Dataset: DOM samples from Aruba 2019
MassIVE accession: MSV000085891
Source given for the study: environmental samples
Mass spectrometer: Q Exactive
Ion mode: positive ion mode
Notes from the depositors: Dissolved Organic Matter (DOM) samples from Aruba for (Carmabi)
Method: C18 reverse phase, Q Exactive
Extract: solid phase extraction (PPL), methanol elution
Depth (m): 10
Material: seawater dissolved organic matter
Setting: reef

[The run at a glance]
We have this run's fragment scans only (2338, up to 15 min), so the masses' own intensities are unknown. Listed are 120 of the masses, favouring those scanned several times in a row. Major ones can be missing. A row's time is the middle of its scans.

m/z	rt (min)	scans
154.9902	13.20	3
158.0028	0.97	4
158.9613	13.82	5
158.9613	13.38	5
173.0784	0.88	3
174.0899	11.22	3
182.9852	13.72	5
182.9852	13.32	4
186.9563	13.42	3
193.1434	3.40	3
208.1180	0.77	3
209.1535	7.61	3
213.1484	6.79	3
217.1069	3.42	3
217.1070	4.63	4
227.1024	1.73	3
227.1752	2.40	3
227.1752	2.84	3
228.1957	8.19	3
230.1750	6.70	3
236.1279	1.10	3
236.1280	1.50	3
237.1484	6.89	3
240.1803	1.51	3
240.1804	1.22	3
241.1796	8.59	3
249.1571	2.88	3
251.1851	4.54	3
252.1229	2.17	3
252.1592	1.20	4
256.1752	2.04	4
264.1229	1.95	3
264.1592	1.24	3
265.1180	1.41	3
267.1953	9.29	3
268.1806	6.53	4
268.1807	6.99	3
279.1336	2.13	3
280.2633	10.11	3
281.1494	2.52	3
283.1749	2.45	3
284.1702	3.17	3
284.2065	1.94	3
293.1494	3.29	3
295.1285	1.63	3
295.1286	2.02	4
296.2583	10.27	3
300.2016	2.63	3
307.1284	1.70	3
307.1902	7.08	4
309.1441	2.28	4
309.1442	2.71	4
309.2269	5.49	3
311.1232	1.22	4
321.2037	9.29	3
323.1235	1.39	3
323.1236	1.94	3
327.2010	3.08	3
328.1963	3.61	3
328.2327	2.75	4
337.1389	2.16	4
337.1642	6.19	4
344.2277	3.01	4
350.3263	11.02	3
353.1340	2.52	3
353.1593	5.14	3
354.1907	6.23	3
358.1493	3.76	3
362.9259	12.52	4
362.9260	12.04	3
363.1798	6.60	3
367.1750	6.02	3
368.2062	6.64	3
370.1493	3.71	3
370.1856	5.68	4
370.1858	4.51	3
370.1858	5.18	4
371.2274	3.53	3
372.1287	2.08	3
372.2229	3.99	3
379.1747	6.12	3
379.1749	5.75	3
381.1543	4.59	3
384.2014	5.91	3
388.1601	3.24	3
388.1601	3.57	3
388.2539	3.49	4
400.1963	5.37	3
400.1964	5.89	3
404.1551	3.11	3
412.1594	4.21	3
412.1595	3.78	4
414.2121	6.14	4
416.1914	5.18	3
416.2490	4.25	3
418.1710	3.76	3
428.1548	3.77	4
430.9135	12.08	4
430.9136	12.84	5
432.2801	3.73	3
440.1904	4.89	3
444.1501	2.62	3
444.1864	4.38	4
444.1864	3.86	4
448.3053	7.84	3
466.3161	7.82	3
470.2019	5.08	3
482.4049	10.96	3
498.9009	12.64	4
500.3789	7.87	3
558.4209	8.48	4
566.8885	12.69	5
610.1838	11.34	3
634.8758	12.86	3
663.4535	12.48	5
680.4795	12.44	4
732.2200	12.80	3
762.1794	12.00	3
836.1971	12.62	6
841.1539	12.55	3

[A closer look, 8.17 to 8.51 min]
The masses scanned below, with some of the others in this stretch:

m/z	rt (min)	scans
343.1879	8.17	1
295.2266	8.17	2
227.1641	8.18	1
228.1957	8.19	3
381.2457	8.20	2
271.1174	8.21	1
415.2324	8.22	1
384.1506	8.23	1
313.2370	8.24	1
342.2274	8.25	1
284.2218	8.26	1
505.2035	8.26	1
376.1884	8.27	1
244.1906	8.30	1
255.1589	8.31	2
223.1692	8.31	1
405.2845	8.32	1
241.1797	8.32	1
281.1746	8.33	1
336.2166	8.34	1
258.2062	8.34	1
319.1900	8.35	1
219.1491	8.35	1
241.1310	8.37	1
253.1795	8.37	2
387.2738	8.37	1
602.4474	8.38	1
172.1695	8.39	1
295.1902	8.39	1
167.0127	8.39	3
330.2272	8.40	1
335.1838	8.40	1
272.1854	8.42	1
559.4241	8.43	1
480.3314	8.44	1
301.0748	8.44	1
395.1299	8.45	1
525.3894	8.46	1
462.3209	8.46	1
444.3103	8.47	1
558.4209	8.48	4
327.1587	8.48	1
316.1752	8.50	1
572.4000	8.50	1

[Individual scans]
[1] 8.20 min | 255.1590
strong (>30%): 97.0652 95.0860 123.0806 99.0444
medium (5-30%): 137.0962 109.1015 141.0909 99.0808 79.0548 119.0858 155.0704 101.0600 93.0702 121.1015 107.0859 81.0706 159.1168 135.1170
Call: The ion is C14H23O4+. Confidence 0.99.
Peak assignments:
  79.0548 C6H7+
  81.0706 C6H9+
  93.0702 C7H9+
  95.0860 C7H11+
  97.0652 C6H9O+
  99.0444 C5H7O2+
  99.0808 C6H11O+
  101.0600 C5H9O2+
  107.0859 C8H11+
  109.1015 C8H13+
  119.0858 C9H11+
  121.1015 C9H13+
  123.0806 C8H11O+
  135.1170 C10H15+
  137.0962 C9H13O+
  141.0909 C8H13O2+
  155.0704 C8H11O3+
  159.1168 C12H15+

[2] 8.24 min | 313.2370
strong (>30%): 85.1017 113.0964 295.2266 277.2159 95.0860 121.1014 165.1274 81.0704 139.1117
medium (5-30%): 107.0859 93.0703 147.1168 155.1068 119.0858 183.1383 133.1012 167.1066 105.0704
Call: The ion is C18H33O4+. Confidence 0.99.
Peak assignments:
  81.0704 C6H9+
  85.1017 C6H13+
  93.0703 C7H9+
  95.0860 C7H11+
  105.0704 C8H9+
  107.0859 C8H11+
  113.0964 C7H13O+
  119.0858 C9H11+
  121.1014 C9H13+
  133.1012 C10H13+
  139.1117 C9H15O+
  147.1168 C11H15+
  155.1068 C9H15O2+
  165.1274 C11H17O+
  167.1066 C10H15O2+
  183.1383 C11H19O2+
  277.2159 C18H29O2+
  295.2266 C18H31O3+

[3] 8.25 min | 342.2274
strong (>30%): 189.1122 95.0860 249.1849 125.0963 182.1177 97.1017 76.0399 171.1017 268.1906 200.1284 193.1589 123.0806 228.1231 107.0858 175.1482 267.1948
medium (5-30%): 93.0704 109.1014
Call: A weak lead: FA 16:2;O2 amide of glycine, C18H31NO5, [M+H]+. Confidence 0.55.
Peak assignments:
  76.0399 C2H6NO2+
  93.0704 C7H9+
  95.0860 C7H11+
  97.1017 C7H13+
  107.0858 C8H11+
  109.1014 C8H13+
  123.0806 C8H11O+
  125.0963 C8H13O+
  171.1017 C9H15O3+
  175.1482 C13H19+
  182.1177 C10H16NO2+
  189.1122 C9H17O4+
  193.1589 C13H21O+
  200.1284 C10H18NO3+
  228.1231 C11H18NO4+
  249.1849 C16H25O2+
  267.1948 C16H27O3+
  268.1906 C15H26NO3+

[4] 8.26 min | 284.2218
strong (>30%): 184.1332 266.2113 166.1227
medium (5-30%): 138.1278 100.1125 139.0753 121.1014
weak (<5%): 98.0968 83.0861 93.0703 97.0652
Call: Ion C16H30NO3+, likely [M+H]+ of C16H29NO3; structure open. Confidence 0.97. Likely class: Fatty Acyls.
Peak assignments:
  83.0861 C6H11+
  98.0968 C6H12N+
  100.1125 C6H14N+
  121.1014 C9H13+
  138.1278 C9H16N+
  139.0753 C8H11O2+
  166.1227 C10H16NO+
  184.1332 C10H18NO2+
  266.2113 C16H28NO2+
Structure candidates for C16H29NO3 [M+H]+, most likely first:
  19% O=C(O)CCCCCCCCC(=O)NC1CCCCC1 (in silico)
  81% something else

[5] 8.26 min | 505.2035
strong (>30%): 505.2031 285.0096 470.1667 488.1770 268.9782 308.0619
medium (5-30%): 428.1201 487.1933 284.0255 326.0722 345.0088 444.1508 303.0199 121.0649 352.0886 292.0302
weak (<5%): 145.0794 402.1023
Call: Losses from the precursor: NH3 to 488.1770, H2O to 487.1933, H2O + NH3 to 470.1667. Candidate ion formulas, none certain: C21H33N2O12+ 0.65; C22H37N2O7S2+ 0.18; C25H34ClN4O3S+ 0.11. Assuming C21H33N2O12+: peaks explained: 488.1770 C21H30NO12+, 487.1933 C21H31N2O11+, 470.1667 C21H28NO11+, 444.1508 C19H26NO11+, 428.1201 C18H22NO11+, 402.1023 C16H20NO11+, 352.0886 C12H18NO11+, 326.0722 C10H16NO11+, 308.0619 C10H14NO10+, 292.0302 C9H10NO10+, 285.0096 C7H9O12+, 284.0255 C7H10NO11+, 121.0649 C8H9O+.

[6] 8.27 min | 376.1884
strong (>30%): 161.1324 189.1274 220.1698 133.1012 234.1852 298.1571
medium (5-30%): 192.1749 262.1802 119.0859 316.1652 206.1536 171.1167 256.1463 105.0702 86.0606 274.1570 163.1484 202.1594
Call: Low-mass fragments fit 171.1167 C13H15+, 163.1484 C12H19+, 161.1324 C12H17+, 133.1012 C10H13+, 119.0859 C9H11+, 105.0702 C8H9+, 86.0606 C4H8NO+. Candidate ion formulas, none certain: C17H31NO6P+ 0.08.

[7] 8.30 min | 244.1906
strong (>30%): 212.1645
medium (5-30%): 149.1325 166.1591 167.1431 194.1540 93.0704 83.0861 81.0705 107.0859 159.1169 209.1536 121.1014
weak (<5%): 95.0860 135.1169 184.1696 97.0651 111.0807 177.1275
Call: Ion C13H26NO3+, likely [M+H]+ of C13H25NO3; structure open. Confidence 1.00. Likely class: Fatty Acyls.
Peak assignments:
  81.0705 C6H9+
  83.0861 C6H11+
  93.0704 C7H9+
  95.0860 C7H11+
  107.0859 C8H11+
  121.1014 C9H13+
  135.1169 C10H15+
  149.1325 C11H17+
  159.1169 C12H15+
  166.1591 C11H20N+
  167.1431 C11H19O+
  184.1696 C11H22NO+
  194.1540 C12H20NO+
  209.1536 C13H21O2+
  212.1645 C12H22NO2+

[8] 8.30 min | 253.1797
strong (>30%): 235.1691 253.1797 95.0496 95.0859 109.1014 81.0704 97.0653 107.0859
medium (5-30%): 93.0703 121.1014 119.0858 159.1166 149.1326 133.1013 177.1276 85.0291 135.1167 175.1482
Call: Ion C15H25O3+, likely [M+H]+ of C15H24O3; structure open. Confidence 0.77.
Peak assignments:
  81.0704 C6H9+
  85.0291 C4H5O2+
  93.0703 C7H9+
  95.0496 C6H7O+
  95.0859 C7H11+
  97.0653 C6H9O+
  107.0859 C8H11+
  109.1014 C8H13+
  119.0858 C9H11+
  121.1014 C9H13+
  133.1013 C10H13+
  135.1167 C10H15+
  149.1326 C11H17+
  159.1166 C12H15+
  175.1482 C13H19+
  177.1276 C12H17O+
  235.1691 C15H23O2+
  253.1797 precursor

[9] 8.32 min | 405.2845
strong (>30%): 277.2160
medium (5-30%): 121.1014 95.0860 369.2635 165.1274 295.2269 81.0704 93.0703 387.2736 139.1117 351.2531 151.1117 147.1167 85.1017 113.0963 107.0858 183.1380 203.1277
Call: A weak lead: MG 18:1;O3, C21H40O7, [M+H]+. Confidence 0.54.
Peak assignments:
  81.0704 C6H9+
  85.1017 C6H13+
  93.0703 C7H9+
  95.0860 C7H11+
  107.0858 C8H11+
  113.0963 C7H13O+
  121.1014 C9H13+
  139.1117 C9H15O+
  147.1167 C11H15+
  151.1117 C10H15O+
  165.1274 C11H17O+
  183.1380 C11H19O2+
  203.1277 C10H19O4+
  277.2160 C18H29O2+
  295.2269 C18H31O3+
  351.2531 C21H35O4+
  369.2635 C21H37O5+
  387.2736 C21H39O6+

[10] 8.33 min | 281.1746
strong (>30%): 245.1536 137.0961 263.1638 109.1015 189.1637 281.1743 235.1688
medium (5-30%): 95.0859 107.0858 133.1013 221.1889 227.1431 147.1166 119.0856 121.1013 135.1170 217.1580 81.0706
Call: The ion is C16H25O4+. Confidence 1.00.
Peak assignments:
  81.0706 C6H9+
  95.0859 C7H11+
  107.0858 C8H11+
  109.1015 C8H13+
  119.0856 C9H11+
  121.1013 C9H13+
  133.1013 C10H13+
  135.1170 C10H15+
  137.0961 C9H13O+
  147.1166 C11H15+
  189.1637 C14H21+
  217.1580 C15H21O+
  227.1431 C16H19O+
  235.1688 C15H23O2+
  245.1536 C16H21O2+
  263.1638 C16H23O3+
  281.1743 precursor

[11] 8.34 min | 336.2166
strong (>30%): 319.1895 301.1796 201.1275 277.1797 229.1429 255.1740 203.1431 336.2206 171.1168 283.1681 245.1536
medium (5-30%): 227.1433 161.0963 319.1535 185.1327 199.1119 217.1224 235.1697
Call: Ion C19H30NO4+, likely [M+NH4]+ of C19H26O4; structure open. Confidence 0.96.
Peak assignments:
  161.0963 C11H13O+
  171.1168 C13H15+
  185.1327 C14H17+
  201.1275 C14H17O+
  203.1431 C14H19O+
  217.1224 C14H17O2+
  227.1433 C16H19O+
  229.1429 C12H21O4+
  235.1697 C15H23O2+
  245.1536 C16H21O2+
  255.1740 C18H23O+
  277.1797 C17H25O3+
  301.1796 C19H25O3+
  336.2206 precursor

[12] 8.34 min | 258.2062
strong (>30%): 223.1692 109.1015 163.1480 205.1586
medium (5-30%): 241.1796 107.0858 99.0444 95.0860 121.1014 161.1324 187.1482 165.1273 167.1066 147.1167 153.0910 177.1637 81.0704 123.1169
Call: Ion C14H28NO3+, likely [M+NH4]+ of C14H24O3; structure open. Confidence 0.98.
Peak assignments:
  81.0704 C6H9+
  95.0860 C7H11+
  99.0444 C5H7O2+
  107.0858 C8H11+
  109.1015 C8H13+
  121.1014 C9H13+
  123.1169 C9H15+
  147.1167 C11H15+
  161.1324 C12H17+
  163.1480 C12H19+
  165.1273 C11H17O+
  177.1637 C13H21+
  187.1482 C14H19+
  205.1586 C14H21O+
  223.1692 C14H23O2+
  241.1796 C14H25O3+

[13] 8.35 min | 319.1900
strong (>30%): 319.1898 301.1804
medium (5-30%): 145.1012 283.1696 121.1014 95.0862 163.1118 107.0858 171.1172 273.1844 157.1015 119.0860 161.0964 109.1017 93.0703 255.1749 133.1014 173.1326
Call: Appears at about the same time as scan 11, and together they fit one molecule, C19H26O4, as [M+NH4]+ there and [M+H]+ here. So this ion is probably C19H27O4+.
Peak assignments:
  93.0703 C7H9+
  95.0862 C7H11+
  107.0858 C8H11+
  109.1017 C8H13+
  119.0860 C9H11+
  121.1014 C9H13+
  133.1014 C10H13+
  145.1012 C11H13+
  157.1015 C12H13+
  161.0964 C11H13O+
  163.1118 C11H15O+
  171.1172 C13H15+
  173.1326 C13H17+
  255.1749 C18H23O+
  273.1844 C18H25O2+
  283.1696 C19H23O2+
  301.1804 C19H25O3+
  319.1898 precursor

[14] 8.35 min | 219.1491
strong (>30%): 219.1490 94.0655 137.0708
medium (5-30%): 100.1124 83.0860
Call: Likely 1-cyclohexyl-3-phenylurea, O=C(Nc1ccccc1)NC1CCCCC1 (C13H18N2O, [M+H]+). Confidence 0.76. Likely class: Benzene and substituted derivatives.
Peak assignments:
  83.0860 C6H11+
  94.0655 C6H8N+
  100.1124 C6H14N+
  137.0708 C7H9N2O+
  219.1490 precursor
Structure candidates for C13H18N2O [M+H]+, most likely first:
  76% 1-cyclohexyl-3-phenylurea, O=C(Nc1ccccc1)NC1CCCCC1
  24% something else

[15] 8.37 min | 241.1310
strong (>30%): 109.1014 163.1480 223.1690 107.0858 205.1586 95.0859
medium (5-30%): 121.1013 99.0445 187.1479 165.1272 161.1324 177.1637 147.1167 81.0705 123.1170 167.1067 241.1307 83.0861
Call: Elutes with scan 14, and together they fit one molecule, C13H18N2O, as [M+H]+ there and [M+Na]+ here. Likely 1-cyclohexyl-3-phenylurea, O=C(Nc1ccccc1)NC1CCCCC1 (C13H18N2O, [M+Na]+). Confidence 0.72. Likely class: Benzene and substituted derivatives. This ion alone may not settle the call.
Peak assignments:
  81.0705 C6H9+
  83.0861 C6H11+
  95.0859 C7H11+
  107.0858 C8H11+
  109.1014 C8H13+
  121.1013 C9H13+
  123.1170 C9H15+
  147.1167 C11H15+
  161.1324 C12H17+
  165.1272 C11H17O+
  241.1307 precursor

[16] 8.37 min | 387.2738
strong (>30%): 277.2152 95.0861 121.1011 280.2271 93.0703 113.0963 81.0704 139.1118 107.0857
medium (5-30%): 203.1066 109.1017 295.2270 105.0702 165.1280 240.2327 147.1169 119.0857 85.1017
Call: Comes out with scan 9, and together they fit one molecule, C21H40O7, as [M+H]+ there and [M+H-H2O]+ here. So this ion is probably C21H39O6+.
Peak assignments:
  81.0704 C6H9+
  85.1017 C6H13+
  93.0703 C7H9+
  95.0861 C7H11+
  105.0702 C8H9+
  107.0857 C8H11+
  109.1017 C8H13+
  113.0963 C7H13O+
  119.0857 C9H11+
  121.1011 C9H13+
  139.1118 C9H15O+
  147.1169 C11H15+
  165.1280 C11H17O+
  203.1066 C13H15O2+
  295.2270 C18H31O3+

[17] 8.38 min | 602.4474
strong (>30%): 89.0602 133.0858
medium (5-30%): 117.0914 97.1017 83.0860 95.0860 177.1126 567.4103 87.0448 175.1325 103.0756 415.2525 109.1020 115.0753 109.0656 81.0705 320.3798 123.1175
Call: Ion C29H64NO11+, likely [M+NH4]+ of C29H60O11; structure open. Confidence 0.94.
Peak assignments:
  81.0705 C6H9+
  83.0860 C6H11+
  87.0448 C4H7O2+
  89.0602 C4H9O2+
  95.0860 C7H11+
  97.1017 C7H13+
  103.0756 C5H11O2+
  109.0656 C7H9O+
  109.1020 C8H13+
  115.0753 C6H11O2+
  117.0914 C6H13O2+
  123.1175 C9H15+
  133.0858 C6H13O3+
  175.1325 C9H19O3+
  177.1126 C8H17O4+
  567.4103 C29H59O10+
Structure candidates for C29H60O11 [M+NH4]+, most likely first:
  17% CCCCCCCCCCCCC(OO)OCCOCCOCCOCCOCCOCCOCCOCCO
  12% OCCCCCCCCCCCOCCOCCOCCOCCOCCOCCOCCOCCOCCO (in silico)
  7% CCCCCCCCCC(O)COCCOCCOCCOCCOCCOCCOCCOCCOCCO
  64% something else

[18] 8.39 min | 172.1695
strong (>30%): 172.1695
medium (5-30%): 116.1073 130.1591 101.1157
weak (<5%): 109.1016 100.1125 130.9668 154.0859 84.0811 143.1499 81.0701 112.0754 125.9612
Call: Ion C10H22NO+, likely [M+H]+ of C10H21NO; structure open. Confidence 0.95.
Peak assignments:
  84.0811 C5H10N+
  100.1125 C6H14N+
  109.1016 C8H13+
  116.1073 C6H14NO+
  130.1591 C8H20N+
  172.1695 precursor
Structure candidates for C10H21NO [M+H]+, most likely first:
  12% N,N-Dibutylacetamide, CCCCN(CCCC)C(C)=O
  88% something else

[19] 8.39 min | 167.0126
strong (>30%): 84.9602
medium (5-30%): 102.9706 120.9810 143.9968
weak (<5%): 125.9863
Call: Likely inorganic or metal-containing ion. Confidence 0.80.

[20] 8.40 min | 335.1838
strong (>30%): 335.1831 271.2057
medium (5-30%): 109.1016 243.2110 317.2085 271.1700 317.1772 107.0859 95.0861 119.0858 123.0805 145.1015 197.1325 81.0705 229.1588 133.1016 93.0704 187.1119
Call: Low-mass fragments fit 145.1015 C11H13+, 133.1016 C10H13+, 123.0805 C8H11O+, 119.0858 C9H11+, 109.1016 C8H13+, 107.0859 C8H11+, 95.0861 C7H11+, 93.0704 C7H9+, 81.0705 C6H9+.

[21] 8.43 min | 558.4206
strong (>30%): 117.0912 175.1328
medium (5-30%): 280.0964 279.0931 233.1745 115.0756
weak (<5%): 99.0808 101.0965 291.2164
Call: [M+NH4]+ of C27H56O10; probably PPG (9), CC(O)COC(C)COC(C)COC(C)COC(C)COC(C)COC(C)COC(C)COC(C)CO or a near isomer. Confidence 0.70. Likely class: Organooxygen compounds.
Peak assignments:
  99.0808 C6H11O+
  115.0756 C6H11O2+
  117.0912 C6H13O2+
  175.1328 C9H19O3+
  233.1745 C12H25O4+
Structure candidates for C27H56O10 [M+NH4]+, most likely first:
  40% PPG (9), CC(O)COC(C)COC(C)COC(C)COC(C)COC(C)COC(C)COC(C)COC(C)CO
  60% something else

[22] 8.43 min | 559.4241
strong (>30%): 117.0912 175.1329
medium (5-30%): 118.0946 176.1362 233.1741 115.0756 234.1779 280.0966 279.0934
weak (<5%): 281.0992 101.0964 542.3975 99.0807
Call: [M+NH4]+ of C27H56O10; a weak lead is PPG (9), CC(O)COC(C)COC(C)COC(C)COC(C)COC(C)COC(C)COC(C)COC(C)CO or something close to it. The selected precursor is its M+1 isotope peak. Confidence 0.65.

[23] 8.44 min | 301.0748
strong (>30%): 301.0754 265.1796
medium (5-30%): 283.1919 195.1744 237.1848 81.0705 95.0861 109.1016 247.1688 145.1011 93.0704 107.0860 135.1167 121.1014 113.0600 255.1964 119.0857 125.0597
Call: Ion formula probably C18H15NaOP+. This ion alone may not settle the call.

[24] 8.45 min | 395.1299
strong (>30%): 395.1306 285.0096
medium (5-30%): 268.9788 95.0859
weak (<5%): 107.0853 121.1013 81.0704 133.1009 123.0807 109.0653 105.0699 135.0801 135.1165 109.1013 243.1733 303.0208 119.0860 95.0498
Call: Likely siloxane background ion. A better scan would help confirm this. Confidence 0.93.

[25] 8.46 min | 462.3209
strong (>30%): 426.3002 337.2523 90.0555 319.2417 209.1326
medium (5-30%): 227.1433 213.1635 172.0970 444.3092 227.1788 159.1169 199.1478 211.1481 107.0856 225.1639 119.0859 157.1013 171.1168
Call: C27H45NO6, seen as [M+H-H2O]+. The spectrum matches Ala-CA, C1CC(O)CC2CC(O)C3C(CC(O)C4(C)C(C(C)CCC(=O)NC(C)C(=O)O)CCC34)C12C (MSI level 2).
Peak assignments:
  90.0555 C3H8NO2+
  107.0856 C8H11+
  119.0859 C9H11+
  157.1013 C12H13+
  159.1169 C12H15+
  171.1168 C13H15+
  172.0970 C8H14NO3+ (piece *C(C)CCC(=O)NC(C)C(=O)O)
  199.1478 C15H19+
  209.1326 C16H17+
  211.1481 C16H19+
  213.1635 C16H21+
  225.1639 C17H21+
  227.1433 C16H19O+
  227.1788 C17H23+
  319.2417 C24H31+
  337.2523 C24H33O+
  426.3002 C27H40NO3+

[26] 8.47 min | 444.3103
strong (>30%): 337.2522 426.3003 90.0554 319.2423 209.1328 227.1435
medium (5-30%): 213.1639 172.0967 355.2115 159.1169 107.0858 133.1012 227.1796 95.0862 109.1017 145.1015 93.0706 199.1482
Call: Appears at about the same time as scan 25, and the two masses fit one molecule, C27H45NO6, as [M+H-H2O]+ there and [M+H-2H2O]+ here. That would make the ion C27H42NO4+.
Peak assignments:
  90.0554 C3H8NO2+
  93.0706 C7H9+
  95.0862 C7H11+
  107.0858 C8H11+
  109.1017 C8H13+
  133.1012 C10H13+
  145.1015 C11H13+
  159.1169 C12H15+
  172.0967 C8H14NO3+
  199.1482 C15H19+
  209.1328 C16H17+
  213.1639 C16H21+
  227.1435 C16H19O+
  227.1796 C17H23+
  319.2423 C24H31+
  337.2522 C24H33O+
  426.3003 C27H40NO3+

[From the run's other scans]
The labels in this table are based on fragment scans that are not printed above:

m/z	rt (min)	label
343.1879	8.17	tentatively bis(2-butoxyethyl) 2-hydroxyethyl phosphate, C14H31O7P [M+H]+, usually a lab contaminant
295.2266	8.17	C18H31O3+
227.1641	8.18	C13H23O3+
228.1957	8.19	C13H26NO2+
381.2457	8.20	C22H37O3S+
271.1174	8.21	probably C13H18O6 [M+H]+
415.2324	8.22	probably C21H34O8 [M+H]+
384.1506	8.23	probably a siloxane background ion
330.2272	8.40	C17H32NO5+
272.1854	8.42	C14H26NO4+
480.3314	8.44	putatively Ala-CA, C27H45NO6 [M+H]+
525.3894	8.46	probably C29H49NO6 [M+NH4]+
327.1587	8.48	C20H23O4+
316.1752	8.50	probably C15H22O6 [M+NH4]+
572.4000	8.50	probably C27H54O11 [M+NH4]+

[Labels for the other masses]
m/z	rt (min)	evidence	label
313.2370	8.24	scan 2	C18H33O4+
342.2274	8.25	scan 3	tentatively FA 16:2;O2 amide of glycine, C18H31NO5 [M+H]+
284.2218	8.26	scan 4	probably C16H29NO3 [M+H]+
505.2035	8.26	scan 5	unassigned
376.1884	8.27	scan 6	unassigned
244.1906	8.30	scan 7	probably C13H25NO3 [M+H]+
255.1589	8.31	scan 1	C14H23O4+
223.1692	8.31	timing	probably [M+H-H2O]+ of the molecule that gives 258.2062 (C14H24O3)
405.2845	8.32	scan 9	tentatively MG 18:1;O3, C21H40O7 [M+H]+
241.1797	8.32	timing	probably [M+H]+ of the molecule that gives 258.2062 (C14H24O3)
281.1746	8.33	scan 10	C16H25O4+
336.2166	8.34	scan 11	probably C19H26O4 [M+NH4]+
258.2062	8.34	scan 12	probably C14H24O3 [M+NH4]+
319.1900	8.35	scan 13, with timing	probably [M+H]+ of the molecule that gives 336.2166 (C19H26O4)
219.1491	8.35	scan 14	likely 1-cyclohexyl-3-phenylurea, C13H18N2O [M+H]+
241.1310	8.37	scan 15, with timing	probably [M+Na]+ of the molecule that gives 219.1491 (likely 1-cyclohexyl-3-phenylurea)
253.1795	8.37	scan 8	probably C15H24O3 [M+H]+
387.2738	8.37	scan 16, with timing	probably [M+H-H2O]+ of the molecule that gives 405.2845 (tentatively MG 18:1;O3)
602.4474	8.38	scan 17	probably C29H60O11 [M+NH4]+
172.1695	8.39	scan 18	probably C10H21NO [M+H]+
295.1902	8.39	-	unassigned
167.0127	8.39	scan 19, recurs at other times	probably an inorganic or metal-containing ion (perhaps background, or a peak's tail)
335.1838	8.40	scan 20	unassigned
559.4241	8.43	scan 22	perhaps an isotope peak of C27H60NO10+
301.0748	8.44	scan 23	tentatively C18H15NaOP+
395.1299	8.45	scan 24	probably a siloxane background ion
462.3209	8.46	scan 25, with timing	probably [M+H-H2O]+ of the molecule that gives 480.3314 (putatively Ala-CA)
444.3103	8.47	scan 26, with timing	probably [M+H-2H2O]+ of the molecule that gives 480.3314 (putatively Ala-CA)
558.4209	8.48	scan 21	likely PPG (9) or an isomer, C27H56O10 [M+NH4]+, usually a lab contaminant

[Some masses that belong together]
- At 8.32 min, 2 masses probably come from one molecule, tentatively MG 18:1;O3 (C21H40O7): 405.2845 [M+H]+ and 387.2738 [M+H-H2O]+.
- At 8.34 min, 2 masses probably come from one molecule, C19H26O4: 336.2166 [M+NH4]+ and 319.1900 [M+H]+.
- At 8.34 min, 3 masses probably come from one molecule, C14H24O3: 258.2062 [M+NH4]+, 241.1797 [M+H]+ and 223.1692 [M+H-H2O]+.
- At 8.35 min, 2 masses probably come from one molecule, likely 1-cyclohexyl-3-phenylurea (C13H18N2O): 219.1491 [M+H]+ and 241.1310 [M+Na]+.
- At 8.44 min, 3 masses probably come from one molecule, putatively Ala-CA (C27H45NO6): 480.3314 [M+H]+, 462.3209 [M+H-H2O]+ and 444.3103 [M+H-2H2O]+.